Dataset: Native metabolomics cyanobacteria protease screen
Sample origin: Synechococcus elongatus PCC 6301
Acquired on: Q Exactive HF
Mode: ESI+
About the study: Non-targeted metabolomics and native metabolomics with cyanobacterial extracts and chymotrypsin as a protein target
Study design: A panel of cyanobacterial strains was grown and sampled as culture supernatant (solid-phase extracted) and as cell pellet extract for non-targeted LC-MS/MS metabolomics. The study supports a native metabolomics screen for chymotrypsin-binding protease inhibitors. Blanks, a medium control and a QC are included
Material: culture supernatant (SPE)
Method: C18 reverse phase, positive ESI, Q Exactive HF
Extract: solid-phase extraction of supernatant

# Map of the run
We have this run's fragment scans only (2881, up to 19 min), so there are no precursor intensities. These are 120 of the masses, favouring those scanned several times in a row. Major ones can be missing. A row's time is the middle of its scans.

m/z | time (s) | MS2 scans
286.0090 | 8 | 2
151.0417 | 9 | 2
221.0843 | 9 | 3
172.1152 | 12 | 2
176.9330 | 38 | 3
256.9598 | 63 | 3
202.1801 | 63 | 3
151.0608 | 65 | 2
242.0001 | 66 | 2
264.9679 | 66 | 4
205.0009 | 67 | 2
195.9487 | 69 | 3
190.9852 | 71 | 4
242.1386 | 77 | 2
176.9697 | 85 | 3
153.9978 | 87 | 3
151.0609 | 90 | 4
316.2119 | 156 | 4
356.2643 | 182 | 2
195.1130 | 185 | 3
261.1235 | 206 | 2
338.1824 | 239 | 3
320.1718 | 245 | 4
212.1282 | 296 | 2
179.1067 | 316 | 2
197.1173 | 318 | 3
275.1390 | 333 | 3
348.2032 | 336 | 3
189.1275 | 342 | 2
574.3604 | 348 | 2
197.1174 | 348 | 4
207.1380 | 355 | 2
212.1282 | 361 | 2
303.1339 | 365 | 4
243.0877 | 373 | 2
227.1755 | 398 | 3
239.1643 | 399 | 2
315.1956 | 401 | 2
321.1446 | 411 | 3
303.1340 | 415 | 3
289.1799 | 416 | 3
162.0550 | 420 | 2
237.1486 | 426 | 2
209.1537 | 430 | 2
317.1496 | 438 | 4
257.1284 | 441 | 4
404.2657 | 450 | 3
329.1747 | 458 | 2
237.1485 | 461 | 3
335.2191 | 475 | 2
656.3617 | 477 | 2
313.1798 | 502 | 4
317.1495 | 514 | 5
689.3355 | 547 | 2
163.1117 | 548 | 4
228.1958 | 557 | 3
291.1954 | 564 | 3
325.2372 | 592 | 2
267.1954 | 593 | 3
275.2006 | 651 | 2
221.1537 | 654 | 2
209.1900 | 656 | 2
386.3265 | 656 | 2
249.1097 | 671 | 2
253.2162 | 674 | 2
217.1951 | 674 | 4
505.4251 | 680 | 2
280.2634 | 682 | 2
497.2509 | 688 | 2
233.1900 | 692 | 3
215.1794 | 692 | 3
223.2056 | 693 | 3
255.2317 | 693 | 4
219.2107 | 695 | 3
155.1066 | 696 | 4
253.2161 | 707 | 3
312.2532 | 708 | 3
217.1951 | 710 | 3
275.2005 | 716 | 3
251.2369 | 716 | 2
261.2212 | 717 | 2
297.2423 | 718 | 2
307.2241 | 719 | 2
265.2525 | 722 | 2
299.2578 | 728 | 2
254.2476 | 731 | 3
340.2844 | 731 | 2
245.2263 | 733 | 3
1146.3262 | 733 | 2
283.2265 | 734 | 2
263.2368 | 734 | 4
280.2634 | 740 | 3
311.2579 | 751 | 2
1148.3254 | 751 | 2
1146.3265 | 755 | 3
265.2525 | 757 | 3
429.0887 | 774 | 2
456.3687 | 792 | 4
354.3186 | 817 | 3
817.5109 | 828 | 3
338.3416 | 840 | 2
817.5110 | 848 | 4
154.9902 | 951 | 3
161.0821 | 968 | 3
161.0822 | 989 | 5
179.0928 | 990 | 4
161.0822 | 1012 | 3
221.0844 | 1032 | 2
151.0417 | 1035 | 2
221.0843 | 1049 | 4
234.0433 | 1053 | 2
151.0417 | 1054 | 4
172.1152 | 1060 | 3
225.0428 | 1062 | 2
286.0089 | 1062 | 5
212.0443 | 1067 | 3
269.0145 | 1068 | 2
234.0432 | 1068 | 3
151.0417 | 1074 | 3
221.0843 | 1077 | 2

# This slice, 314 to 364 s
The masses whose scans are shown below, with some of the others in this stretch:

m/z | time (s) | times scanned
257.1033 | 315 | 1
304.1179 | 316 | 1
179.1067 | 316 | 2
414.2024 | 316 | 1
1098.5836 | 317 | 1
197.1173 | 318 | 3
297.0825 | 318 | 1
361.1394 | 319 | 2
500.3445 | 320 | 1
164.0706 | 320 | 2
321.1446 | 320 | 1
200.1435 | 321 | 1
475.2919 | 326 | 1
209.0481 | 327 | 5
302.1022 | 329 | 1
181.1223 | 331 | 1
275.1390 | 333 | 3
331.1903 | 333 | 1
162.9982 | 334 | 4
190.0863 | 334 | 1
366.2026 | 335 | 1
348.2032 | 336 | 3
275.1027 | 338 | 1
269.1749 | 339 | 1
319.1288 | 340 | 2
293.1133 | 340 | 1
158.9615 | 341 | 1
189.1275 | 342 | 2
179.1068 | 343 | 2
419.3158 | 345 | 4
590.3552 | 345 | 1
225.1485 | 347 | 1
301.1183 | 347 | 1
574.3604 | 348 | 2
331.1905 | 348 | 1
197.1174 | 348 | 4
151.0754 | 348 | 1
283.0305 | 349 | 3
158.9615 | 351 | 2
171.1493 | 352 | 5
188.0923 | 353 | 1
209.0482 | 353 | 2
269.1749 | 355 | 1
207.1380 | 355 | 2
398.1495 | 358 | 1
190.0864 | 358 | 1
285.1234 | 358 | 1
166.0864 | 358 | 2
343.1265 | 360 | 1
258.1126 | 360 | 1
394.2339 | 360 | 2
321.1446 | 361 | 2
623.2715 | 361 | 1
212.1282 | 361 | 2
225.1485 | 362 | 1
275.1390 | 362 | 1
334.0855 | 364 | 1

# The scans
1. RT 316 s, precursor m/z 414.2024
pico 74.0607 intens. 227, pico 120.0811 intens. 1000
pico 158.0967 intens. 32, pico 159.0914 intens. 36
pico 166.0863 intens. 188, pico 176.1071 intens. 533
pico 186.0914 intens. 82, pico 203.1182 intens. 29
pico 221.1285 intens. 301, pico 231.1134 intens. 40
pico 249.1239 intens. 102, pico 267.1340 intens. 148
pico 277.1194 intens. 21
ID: [M+H]+ of C22H27N3O5; probably Phe-Thr-Phe, CC(O)C(NC(=O)C(N)Cc1ccccc1)C(=O)NC(Cc1ccccc1)C(=O)O or a near isomer. Estimated probability 0.74. Likely class: Polypeptides.
Annotated peaks:
74.0607 C3H8NO+
120.0811 C8H10N+
166.0863 C9H12NO2+
176.1071 C11H14NO+
186.0914 C12H12NO+
221.1285 C12H17N2O2+
231.1134 C13H15N2O2+
249.1239 C13H17N2O3+
267.1340 C13H19N2O4+

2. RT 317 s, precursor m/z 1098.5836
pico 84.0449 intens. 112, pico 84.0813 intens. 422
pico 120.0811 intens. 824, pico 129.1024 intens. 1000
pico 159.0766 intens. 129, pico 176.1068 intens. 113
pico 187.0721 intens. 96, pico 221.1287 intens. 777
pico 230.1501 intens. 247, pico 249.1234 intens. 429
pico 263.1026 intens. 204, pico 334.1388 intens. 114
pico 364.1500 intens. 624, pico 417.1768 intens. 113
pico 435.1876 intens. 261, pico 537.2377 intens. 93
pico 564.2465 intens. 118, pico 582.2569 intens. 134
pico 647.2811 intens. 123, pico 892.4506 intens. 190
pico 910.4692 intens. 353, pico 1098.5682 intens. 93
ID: Small ions: 159.0766 C6H11N2O3+, 129.1024 C6H13N2O+, 120.0811 C8H10N+, 84.0813 C5H10N+, 84.0449 C4H6NO+. Possible markers: 120.0811 (phenylalanine immonium), 84.0813 (lysine or pipecolate immonium). No formula scored well. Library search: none.

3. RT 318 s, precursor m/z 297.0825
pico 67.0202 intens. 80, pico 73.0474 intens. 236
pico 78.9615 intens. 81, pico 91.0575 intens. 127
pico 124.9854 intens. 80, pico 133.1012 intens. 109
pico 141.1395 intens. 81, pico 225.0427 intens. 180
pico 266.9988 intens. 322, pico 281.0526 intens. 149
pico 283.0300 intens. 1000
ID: Likely iron adduct ion: FeC10H25O4S+. Estimated probability 0.68.

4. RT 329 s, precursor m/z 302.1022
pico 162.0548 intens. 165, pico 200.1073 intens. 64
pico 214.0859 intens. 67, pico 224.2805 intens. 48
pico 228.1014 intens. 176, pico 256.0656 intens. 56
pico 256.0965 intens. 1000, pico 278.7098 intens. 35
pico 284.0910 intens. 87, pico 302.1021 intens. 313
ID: Likely formula C16H15NO5 ([M+H]+, ion C16H16NO5+).

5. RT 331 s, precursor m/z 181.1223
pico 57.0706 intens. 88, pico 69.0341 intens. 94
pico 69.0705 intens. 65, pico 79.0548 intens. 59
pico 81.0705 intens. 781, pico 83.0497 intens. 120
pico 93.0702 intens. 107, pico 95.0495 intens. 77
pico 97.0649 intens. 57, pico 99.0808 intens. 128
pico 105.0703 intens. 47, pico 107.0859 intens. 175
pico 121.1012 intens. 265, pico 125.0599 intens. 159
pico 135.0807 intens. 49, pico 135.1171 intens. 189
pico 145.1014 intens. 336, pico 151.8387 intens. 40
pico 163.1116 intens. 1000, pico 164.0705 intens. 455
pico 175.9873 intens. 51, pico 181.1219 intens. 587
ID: Likely formula C11H16O2 ([M+H]+, ion C11H17O2+). Estimated probability 0.85.
Ranked candidates for C11H16O2 [M+H]+:
Dihydroactinidiolide, CC1(C)CCCC2(C)OC(=O)C=C12: 0.18
4-(4-methylpent-3-enyl)-2,3-dihydropyran-6-one, CC(C)=CCCC1=CC(=O)OCC1: 0.05
something else: 0.77
Annotated peaks:
57.0706 C4H9+
69.0341 C4H5O+
69.0705 C5H9+
79.0548 C6H7+
81.0705 C6H9+
83.0497 C5H7O+ (loss of C6H10O)
93.0702 C7H9+ (loss of C4H8O2)
95.0495 C6H7O+ (loss of C5H10O)
97.0649 C6H9O+ (loss of C5H8O)
99.0808 C6H11O+ (loss of C5H6O)
105.0703 C8H9+ (loss of C3H8O2)
107.0859 C8H11+ (loss of C3H6O2)
121.1012 C9H13+ (loss of C2H4O2)
125.0599 C7H9O2+ (loss of C4H8)
135.0807 C9H11O+ (loss of C2H6O)
135.1171 C10H15+ (loss of CH2O2)
145.1014 C11H13+ (loss of 2 H2O)
163.1116 C11H15O+ (loss of H2O)
181.1219 precursor

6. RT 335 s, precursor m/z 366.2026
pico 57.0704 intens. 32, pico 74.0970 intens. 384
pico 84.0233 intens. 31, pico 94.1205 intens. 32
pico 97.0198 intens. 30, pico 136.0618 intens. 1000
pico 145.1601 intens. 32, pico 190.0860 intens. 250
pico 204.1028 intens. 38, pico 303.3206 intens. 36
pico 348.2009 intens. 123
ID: Small ions: 136.0618 C5H6N5+, 74.0970 C4H12N+. Possible markers: 136.0618 (protonated adenine). No formula scored well. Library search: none.

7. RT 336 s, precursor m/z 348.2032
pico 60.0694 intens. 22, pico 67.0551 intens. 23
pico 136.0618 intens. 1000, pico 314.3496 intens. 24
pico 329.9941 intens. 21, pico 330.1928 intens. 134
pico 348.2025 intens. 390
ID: Likely formula C17H25N5O3 ([M+H]+, ion C17H26N5O3+). Estimated probability 0.79.
Ranked candidates for C17H25N5O3 [M+H]+:
O=C(O)CCCCCCCCCCC(=O)Nc1ncnc2nc[nH]c12 (in silico): 0.16
something else: 0.84
Annotated peaks:
136.0618 C5H6N5+
330.1928 C17H24N5O2+ (loss of H2O)
348.2025 precursor

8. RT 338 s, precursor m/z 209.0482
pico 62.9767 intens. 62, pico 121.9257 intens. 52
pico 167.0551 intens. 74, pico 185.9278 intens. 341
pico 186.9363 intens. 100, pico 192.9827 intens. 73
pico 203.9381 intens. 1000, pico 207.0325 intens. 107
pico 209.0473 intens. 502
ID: Likely inorganic or metal-containing ion. Estimated probability 0.80.

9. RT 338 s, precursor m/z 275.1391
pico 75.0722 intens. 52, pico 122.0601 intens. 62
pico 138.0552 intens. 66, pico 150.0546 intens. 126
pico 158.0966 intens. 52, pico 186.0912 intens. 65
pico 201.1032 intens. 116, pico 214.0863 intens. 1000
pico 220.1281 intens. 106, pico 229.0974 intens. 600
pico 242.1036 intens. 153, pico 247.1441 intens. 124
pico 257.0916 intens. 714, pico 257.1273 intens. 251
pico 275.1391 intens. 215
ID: Tentative composition C15H19N2O3+. Estimated probability 0.76.
Annotated peaks:
122.0601 C7H8NO+
138.0552 C7H8NO2+
150.0546 C8H8NO2+
158.0966 C11H12N+
186.0912 C12H12NO+ (loss of C3H7NO2)
201.1032 C12H13N2O+ (loss of C3H6O2)
214.0863 C13H12NO2+ (loss of C2H7NO)
229.0974 C13H13N2O2+ (loss of C2H6O)
247.1441 C14H19N2O2+ (loss of CO)
275.1391 precursor

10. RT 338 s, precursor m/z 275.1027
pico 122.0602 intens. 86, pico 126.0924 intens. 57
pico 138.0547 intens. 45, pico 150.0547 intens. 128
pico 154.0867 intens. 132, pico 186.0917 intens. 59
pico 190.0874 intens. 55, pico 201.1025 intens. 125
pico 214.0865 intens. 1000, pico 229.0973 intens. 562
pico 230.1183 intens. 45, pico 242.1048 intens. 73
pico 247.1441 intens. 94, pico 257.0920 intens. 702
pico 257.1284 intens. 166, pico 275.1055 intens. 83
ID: Likely formula C14H14N2O4 ([M+H]+, ion C14H15N2O4+). Estimated probability 0.74.
Annotated peaks:
122.0602 C7H8NO+
138.0547 C7H8NO2+
150.0547 C8H8NO2+
154.0867 C8H12NO2+
186.0917 C12H12NO+ (loss of C2H3NO3)
190.0874 C11H12NO2+ (loss of C3H3NO2)
201.1025 C12H13N2O+ (loss of C2H2O3)
214.0865 C13H12NO2+ (loss of CH3NO2)
229.0973 C13H13N2O2+ (loss of CH2O2)
257.0920 C14H13N2O3+ (loss of H2O)
275.1055 precursor

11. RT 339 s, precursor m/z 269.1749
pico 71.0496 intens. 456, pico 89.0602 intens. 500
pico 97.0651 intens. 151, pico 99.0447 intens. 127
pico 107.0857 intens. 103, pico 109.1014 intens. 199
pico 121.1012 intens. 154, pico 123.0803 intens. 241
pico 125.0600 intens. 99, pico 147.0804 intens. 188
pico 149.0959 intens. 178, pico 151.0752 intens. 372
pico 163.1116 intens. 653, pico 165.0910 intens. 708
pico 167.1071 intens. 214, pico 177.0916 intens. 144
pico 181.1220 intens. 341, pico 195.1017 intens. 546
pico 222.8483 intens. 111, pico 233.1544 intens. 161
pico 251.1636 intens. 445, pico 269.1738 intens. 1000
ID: Mass differences fit 2 H2O to 233.1544. Small ions: 167.1071 C10H15O2+, 125.0600 C7H9O2+, 123.0803 C8H11O+, 121.1012 C9H13+, 109.1014 C8H13+, 107.0857 C8H11+, 99.0447 C5H7O2+, 97.0651 C6H9O+, 89.0602 C4H9O2+, 71.0496 C4H7O+. Possible markers: 89.0602 (polyethylene glycol unit). No formula scored well. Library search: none.

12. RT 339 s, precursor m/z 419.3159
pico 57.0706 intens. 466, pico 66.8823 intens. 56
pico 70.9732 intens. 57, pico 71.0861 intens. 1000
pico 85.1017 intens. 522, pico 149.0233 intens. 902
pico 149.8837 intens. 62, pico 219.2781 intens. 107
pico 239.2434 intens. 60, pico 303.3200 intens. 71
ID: Ranked ion formulas (unconfirmed): C26H43O4+, score 0.83. The first would be C26H42O4 as [M+H]+. Under C26H43O4+: assigned product ions: 149.0233 C8H5O3+, 85.1017 C6H13+, 71.0861 C5H11+, 57.0706 C4H9+. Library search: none.

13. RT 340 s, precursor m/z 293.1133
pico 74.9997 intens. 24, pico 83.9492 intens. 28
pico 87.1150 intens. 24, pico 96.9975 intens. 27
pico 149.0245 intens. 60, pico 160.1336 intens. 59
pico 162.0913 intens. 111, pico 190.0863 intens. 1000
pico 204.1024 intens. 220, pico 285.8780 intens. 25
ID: Likely formula C14H16N2O5 ([M+H]+, ion C14H17N2O5+). Estimated probability 0.76.
Annotated peaks:
149.0245 C8H5O3+
162.0913 C10H12NO+
190.0863 C11H12NO2+
204.1024 C12H14NO2+ (loss of C2H3NO3)

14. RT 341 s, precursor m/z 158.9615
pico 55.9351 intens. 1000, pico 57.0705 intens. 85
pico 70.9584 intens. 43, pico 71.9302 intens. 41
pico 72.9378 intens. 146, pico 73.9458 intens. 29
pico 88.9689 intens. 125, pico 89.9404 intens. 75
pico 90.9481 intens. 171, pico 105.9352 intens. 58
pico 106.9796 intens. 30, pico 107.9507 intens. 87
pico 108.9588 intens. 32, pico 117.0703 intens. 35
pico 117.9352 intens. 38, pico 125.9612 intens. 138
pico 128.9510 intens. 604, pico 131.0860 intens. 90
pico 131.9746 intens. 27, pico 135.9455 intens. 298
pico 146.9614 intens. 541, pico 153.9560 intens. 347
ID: Likely salt cluster ion. Estimated probability 0.80.

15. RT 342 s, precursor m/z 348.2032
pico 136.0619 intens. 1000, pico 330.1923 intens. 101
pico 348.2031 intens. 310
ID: Tentative composition C17H26N5O3+. Estimated probability 0.59.
Ranked candidates for C17H25N5O3 [M+H]+:
CCC12OC(n3cnc4c(N)ncnc43)C(OC(C)(C)C1C)C2OC: 0.13
something else: 0.87
Annotated peaks:
136.0619 C5H6N5+
348.2031 precursor

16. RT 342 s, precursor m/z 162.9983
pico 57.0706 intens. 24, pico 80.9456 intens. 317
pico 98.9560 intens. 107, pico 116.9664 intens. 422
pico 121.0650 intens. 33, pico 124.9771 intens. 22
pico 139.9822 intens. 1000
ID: Likely inorganic or metal-containing ion. Estimated probability 0.80.

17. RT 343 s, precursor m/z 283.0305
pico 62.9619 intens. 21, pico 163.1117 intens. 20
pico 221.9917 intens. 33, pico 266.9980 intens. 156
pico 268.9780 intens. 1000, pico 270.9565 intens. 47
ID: Likely inorganic or metal-containing ion. Estimated probability 0.80.

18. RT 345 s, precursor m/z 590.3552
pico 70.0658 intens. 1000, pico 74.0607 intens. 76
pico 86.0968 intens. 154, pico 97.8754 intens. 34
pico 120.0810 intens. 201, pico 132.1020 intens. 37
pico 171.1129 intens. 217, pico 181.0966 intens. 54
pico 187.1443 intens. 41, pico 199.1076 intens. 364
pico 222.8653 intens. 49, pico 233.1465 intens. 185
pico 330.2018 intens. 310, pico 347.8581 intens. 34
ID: Likely formula C30H47N5O7 ([M+H]+, ion C30H48N5O7+). Estimated probability 0.71.
Annotated peaks:
70.0658 C4H8N+
74.0607 C3H8NO+
86.0968 C5H12N+
120.0810 C8H10N+
171.1129 C8H15N2O2+
187.1443 C9H19N2O2+
199.1076 C9H15N2O3+

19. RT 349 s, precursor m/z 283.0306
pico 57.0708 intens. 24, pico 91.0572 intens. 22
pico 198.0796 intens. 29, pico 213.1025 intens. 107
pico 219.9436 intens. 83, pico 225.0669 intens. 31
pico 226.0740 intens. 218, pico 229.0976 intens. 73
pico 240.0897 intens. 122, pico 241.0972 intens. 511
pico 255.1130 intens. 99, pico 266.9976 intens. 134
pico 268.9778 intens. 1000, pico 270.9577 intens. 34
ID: Likely metal adduct ion. Estimated probability 0.54.

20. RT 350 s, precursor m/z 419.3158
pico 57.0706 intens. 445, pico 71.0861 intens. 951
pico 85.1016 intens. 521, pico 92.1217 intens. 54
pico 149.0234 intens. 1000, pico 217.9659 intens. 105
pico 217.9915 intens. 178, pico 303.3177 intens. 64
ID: Ranked ion formulas (unconfirmed): C26H43O4+, score 0.80. The first would be C26H42O4 as [M+H]+. Under C26H43O4+: assigned product ions: 149.0234 C8H5O3+, 85.1016 C6H13+, 71.0861 C5H11+, 57.0706 C4H9+. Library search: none.

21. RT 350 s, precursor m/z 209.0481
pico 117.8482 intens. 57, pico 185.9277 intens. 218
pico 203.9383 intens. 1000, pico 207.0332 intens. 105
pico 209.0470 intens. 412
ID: Likely inorganic or metal-containing ion. Estimated probability 0.80.

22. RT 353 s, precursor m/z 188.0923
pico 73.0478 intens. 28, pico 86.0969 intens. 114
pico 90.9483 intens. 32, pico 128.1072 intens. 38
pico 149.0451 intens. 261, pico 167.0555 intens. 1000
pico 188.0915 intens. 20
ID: Likely siloxane background ion. Estimated probability 0.95.

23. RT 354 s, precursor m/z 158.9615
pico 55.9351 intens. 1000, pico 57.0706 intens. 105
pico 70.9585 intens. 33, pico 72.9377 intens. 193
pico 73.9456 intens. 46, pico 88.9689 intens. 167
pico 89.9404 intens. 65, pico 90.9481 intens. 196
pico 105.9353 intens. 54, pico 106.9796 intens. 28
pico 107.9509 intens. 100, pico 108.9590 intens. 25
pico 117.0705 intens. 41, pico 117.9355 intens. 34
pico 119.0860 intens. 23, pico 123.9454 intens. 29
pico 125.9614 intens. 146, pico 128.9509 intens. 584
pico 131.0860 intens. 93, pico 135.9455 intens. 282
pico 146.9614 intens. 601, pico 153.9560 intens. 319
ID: Likely salt cluster ion. Estimated probability 0.80.

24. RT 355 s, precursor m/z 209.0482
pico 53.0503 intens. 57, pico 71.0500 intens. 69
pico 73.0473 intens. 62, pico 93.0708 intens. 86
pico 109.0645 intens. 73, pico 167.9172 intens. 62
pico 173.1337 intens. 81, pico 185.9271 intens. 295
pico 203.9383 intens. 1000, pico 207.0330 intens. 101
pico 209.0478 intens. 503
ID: Likely inorganic or metal-containing ion. Estimated probability 0.80.

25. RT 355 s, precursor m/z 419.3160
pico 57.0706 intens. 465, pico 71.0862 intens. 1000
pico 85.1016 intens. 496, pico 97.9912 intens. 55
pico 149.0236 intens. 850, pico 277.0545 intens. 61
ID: Ranked ion formulas (unconfirmed): C26H43O4+, score 0.76. The first would be C26H42O4 as [M+H]+. Under C26H43O4+: assigned product ions: 149.0236 C8H5O3+, 85.1016 C6H13+, 71.0862 C5H11+, 57.0706 C4H9+. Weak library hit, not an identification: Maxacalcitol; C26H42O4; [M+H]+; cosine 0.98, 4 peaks.

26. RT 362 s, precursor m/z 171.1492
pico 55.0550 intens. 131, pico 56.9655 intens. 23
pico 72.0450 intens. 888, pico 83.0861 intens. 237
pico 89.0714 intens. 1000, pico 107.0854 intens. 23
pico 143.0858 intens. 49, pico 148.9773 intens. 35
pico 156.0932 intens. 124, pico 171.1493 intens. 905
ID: Likely formula C9H18N2O ([M+H]+, ion C9H19N2O+). Estimated probability 0.89.
Ranked candidates for C9H18N2O [M+H]+:
3-Cyclohexyl-1,1-dimethylurea, CN(C)C(=O)NC1CCCCC1: 0.28
something else: 0.72
Annotated peaks:
55.0550 C4H7+
72.0450 C3H6NO+ (loss of C6H13N)
83.0861 C6H11+ (loss of C3H8N2O)
89.0714 C3H9N2O+ (loss of C6H10)
171.1493 precursor

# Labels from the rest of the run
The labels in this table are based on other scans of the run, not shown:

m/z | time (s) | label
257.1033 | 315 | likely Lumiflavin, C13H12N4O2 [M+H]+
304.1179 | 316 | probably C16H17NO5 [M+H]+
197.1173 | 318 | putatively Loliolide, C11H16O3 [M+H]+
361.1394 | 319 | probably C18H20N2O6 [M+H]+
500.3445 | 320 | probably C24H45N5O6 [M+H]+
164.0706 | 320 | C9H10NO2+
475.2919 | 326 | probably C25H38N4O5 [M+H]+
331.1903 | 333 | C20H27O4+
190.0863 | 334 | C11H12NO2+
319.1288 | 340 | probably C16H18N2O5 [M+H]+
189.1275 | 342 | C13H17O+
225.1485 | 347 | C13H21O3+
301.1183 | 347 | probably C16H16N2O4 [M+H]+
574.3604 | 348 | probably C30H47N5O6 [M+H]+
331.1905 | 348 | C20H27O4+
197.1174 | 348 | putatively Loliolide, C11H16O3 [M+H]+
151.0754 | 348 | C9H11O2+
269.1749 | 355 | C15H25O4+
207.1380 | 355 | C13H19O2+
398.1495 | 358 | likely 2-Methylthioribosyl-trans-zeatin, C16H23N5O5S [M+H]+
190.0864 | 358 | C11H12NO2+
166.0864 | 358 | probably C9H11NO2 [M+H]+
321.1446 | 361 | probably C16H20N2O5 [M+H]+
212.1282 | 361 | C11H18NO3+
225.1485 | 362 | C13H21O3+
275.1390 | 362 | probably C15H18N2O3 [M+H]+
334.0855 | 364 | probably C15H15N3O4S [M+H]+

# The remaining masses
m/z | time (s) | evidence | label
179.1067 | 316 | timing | probably [M+H-H2O]+ of the molecule that gives 197.1173 (putatively Loliolide)
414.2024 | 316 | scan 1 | likely Phe-Thr-Phe or an isomer, C22H27N3O5 [M+H]+
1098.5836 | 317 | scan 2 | unknown
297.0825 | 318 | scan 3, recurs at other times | probably an iron adduct ion (perhaps background, or a peak's tail)
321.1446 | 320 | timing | probably [M+NH4]+ of the molecule that gives 304.1179 (C16H17NO5)
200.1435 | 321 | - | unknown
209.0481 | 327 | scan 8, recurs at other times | probably an inorganic or metal-containing ion (perhaps background, or a peak's tail)
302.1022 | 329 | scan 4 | probably C16H15NO5 [M+H]+
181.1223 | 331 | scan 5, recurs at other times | probably C11H16O2 [M+H]+ (perhaps background, or a peak's tail)
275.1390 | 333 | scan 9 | tentatively C15H19N2O3+
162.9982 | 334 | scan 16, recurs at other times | probably an inorganic or metal-containing ion (perhaps background, or a peak's tail)
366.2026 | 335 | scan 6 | unknown
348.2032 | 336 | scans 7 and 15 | probably C17H25N5O3 [M+H]+
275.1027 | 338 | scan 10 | probably C14H14N2O4 [M+H]+
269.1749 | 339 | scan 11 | unknown
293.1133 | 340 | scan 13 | probably C14H16N2O5 [M+H]+
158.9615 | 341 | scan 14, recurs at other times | probably a salt cluster ion (perhaps background, or a peak's tail)
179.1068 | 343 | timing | probably [M+H-H2O]+ of the molecule that gives 197.1174 (putatively Loliolide)
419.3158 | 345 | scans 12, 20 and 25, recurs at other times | unknown (perhaps background, or a peak's tail)
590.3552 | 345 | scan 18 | probably C30H47N5O7 [M+H]+
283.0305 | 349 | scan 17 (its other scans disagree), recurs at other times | probably an inorganic or metal-containing ion (perhaps background, or a peak's tail)
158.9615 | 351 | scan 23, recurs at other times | probably a salt cluster ion (perhaps background, or a peak's tail)
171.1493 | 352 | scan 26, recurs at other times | probably C9H18N2O [M+H]+ (perhaps background, or a peak's tail)
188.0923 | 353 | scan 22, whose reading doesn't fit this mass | unknown
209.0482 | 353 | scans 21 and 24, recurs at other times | probably an inorganic or metal-containing ion (perhaps background, or a peak's tail)
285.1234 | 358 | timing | probably [M+H-2H2O]+ of the molecule that gives 321.1446 (C16H20N2O5)
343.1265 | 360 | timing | probably [M+Na]+ of the molecule that gives 321.1446 (C16H20N2O5)
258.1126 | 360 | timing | probably [M+H-NH3]+ of the molecule that gives 275.1390 (C15H18N2O3)
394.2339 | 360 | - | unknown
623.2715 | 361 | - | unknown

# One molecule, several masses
- At 316 s, 2 masses probably come from one molecule, C16H17NO5: 304.1179 [M+H]+ and 321.1446 [M+NH4]+.
- At 318 s, 2 masses probably come from one molecule, putatively Loliolide (C11H16O3): 197.1173 [M+H]+ and 179.1067 [M+H-H2O]+.
- At 348 s, 2 masses probably come from one molecule, putatively Loliolide (C11H16O3): 197.1174 [M+H]+ and 179.1068 [M+H-H2O]+.
- At 361 s, 3 masses probably come from one molecule, C16H20N2O5: 321.1446 [M+H]+, 343.1265 [M+Na]+ and 285.1234 [M+H-2H2O]+.
- At 362 s, 2 masses probably come from one molecule, C15H18N2O3: 275.1390 [M+H]+ and 258.1126 [M+H-NH3]+.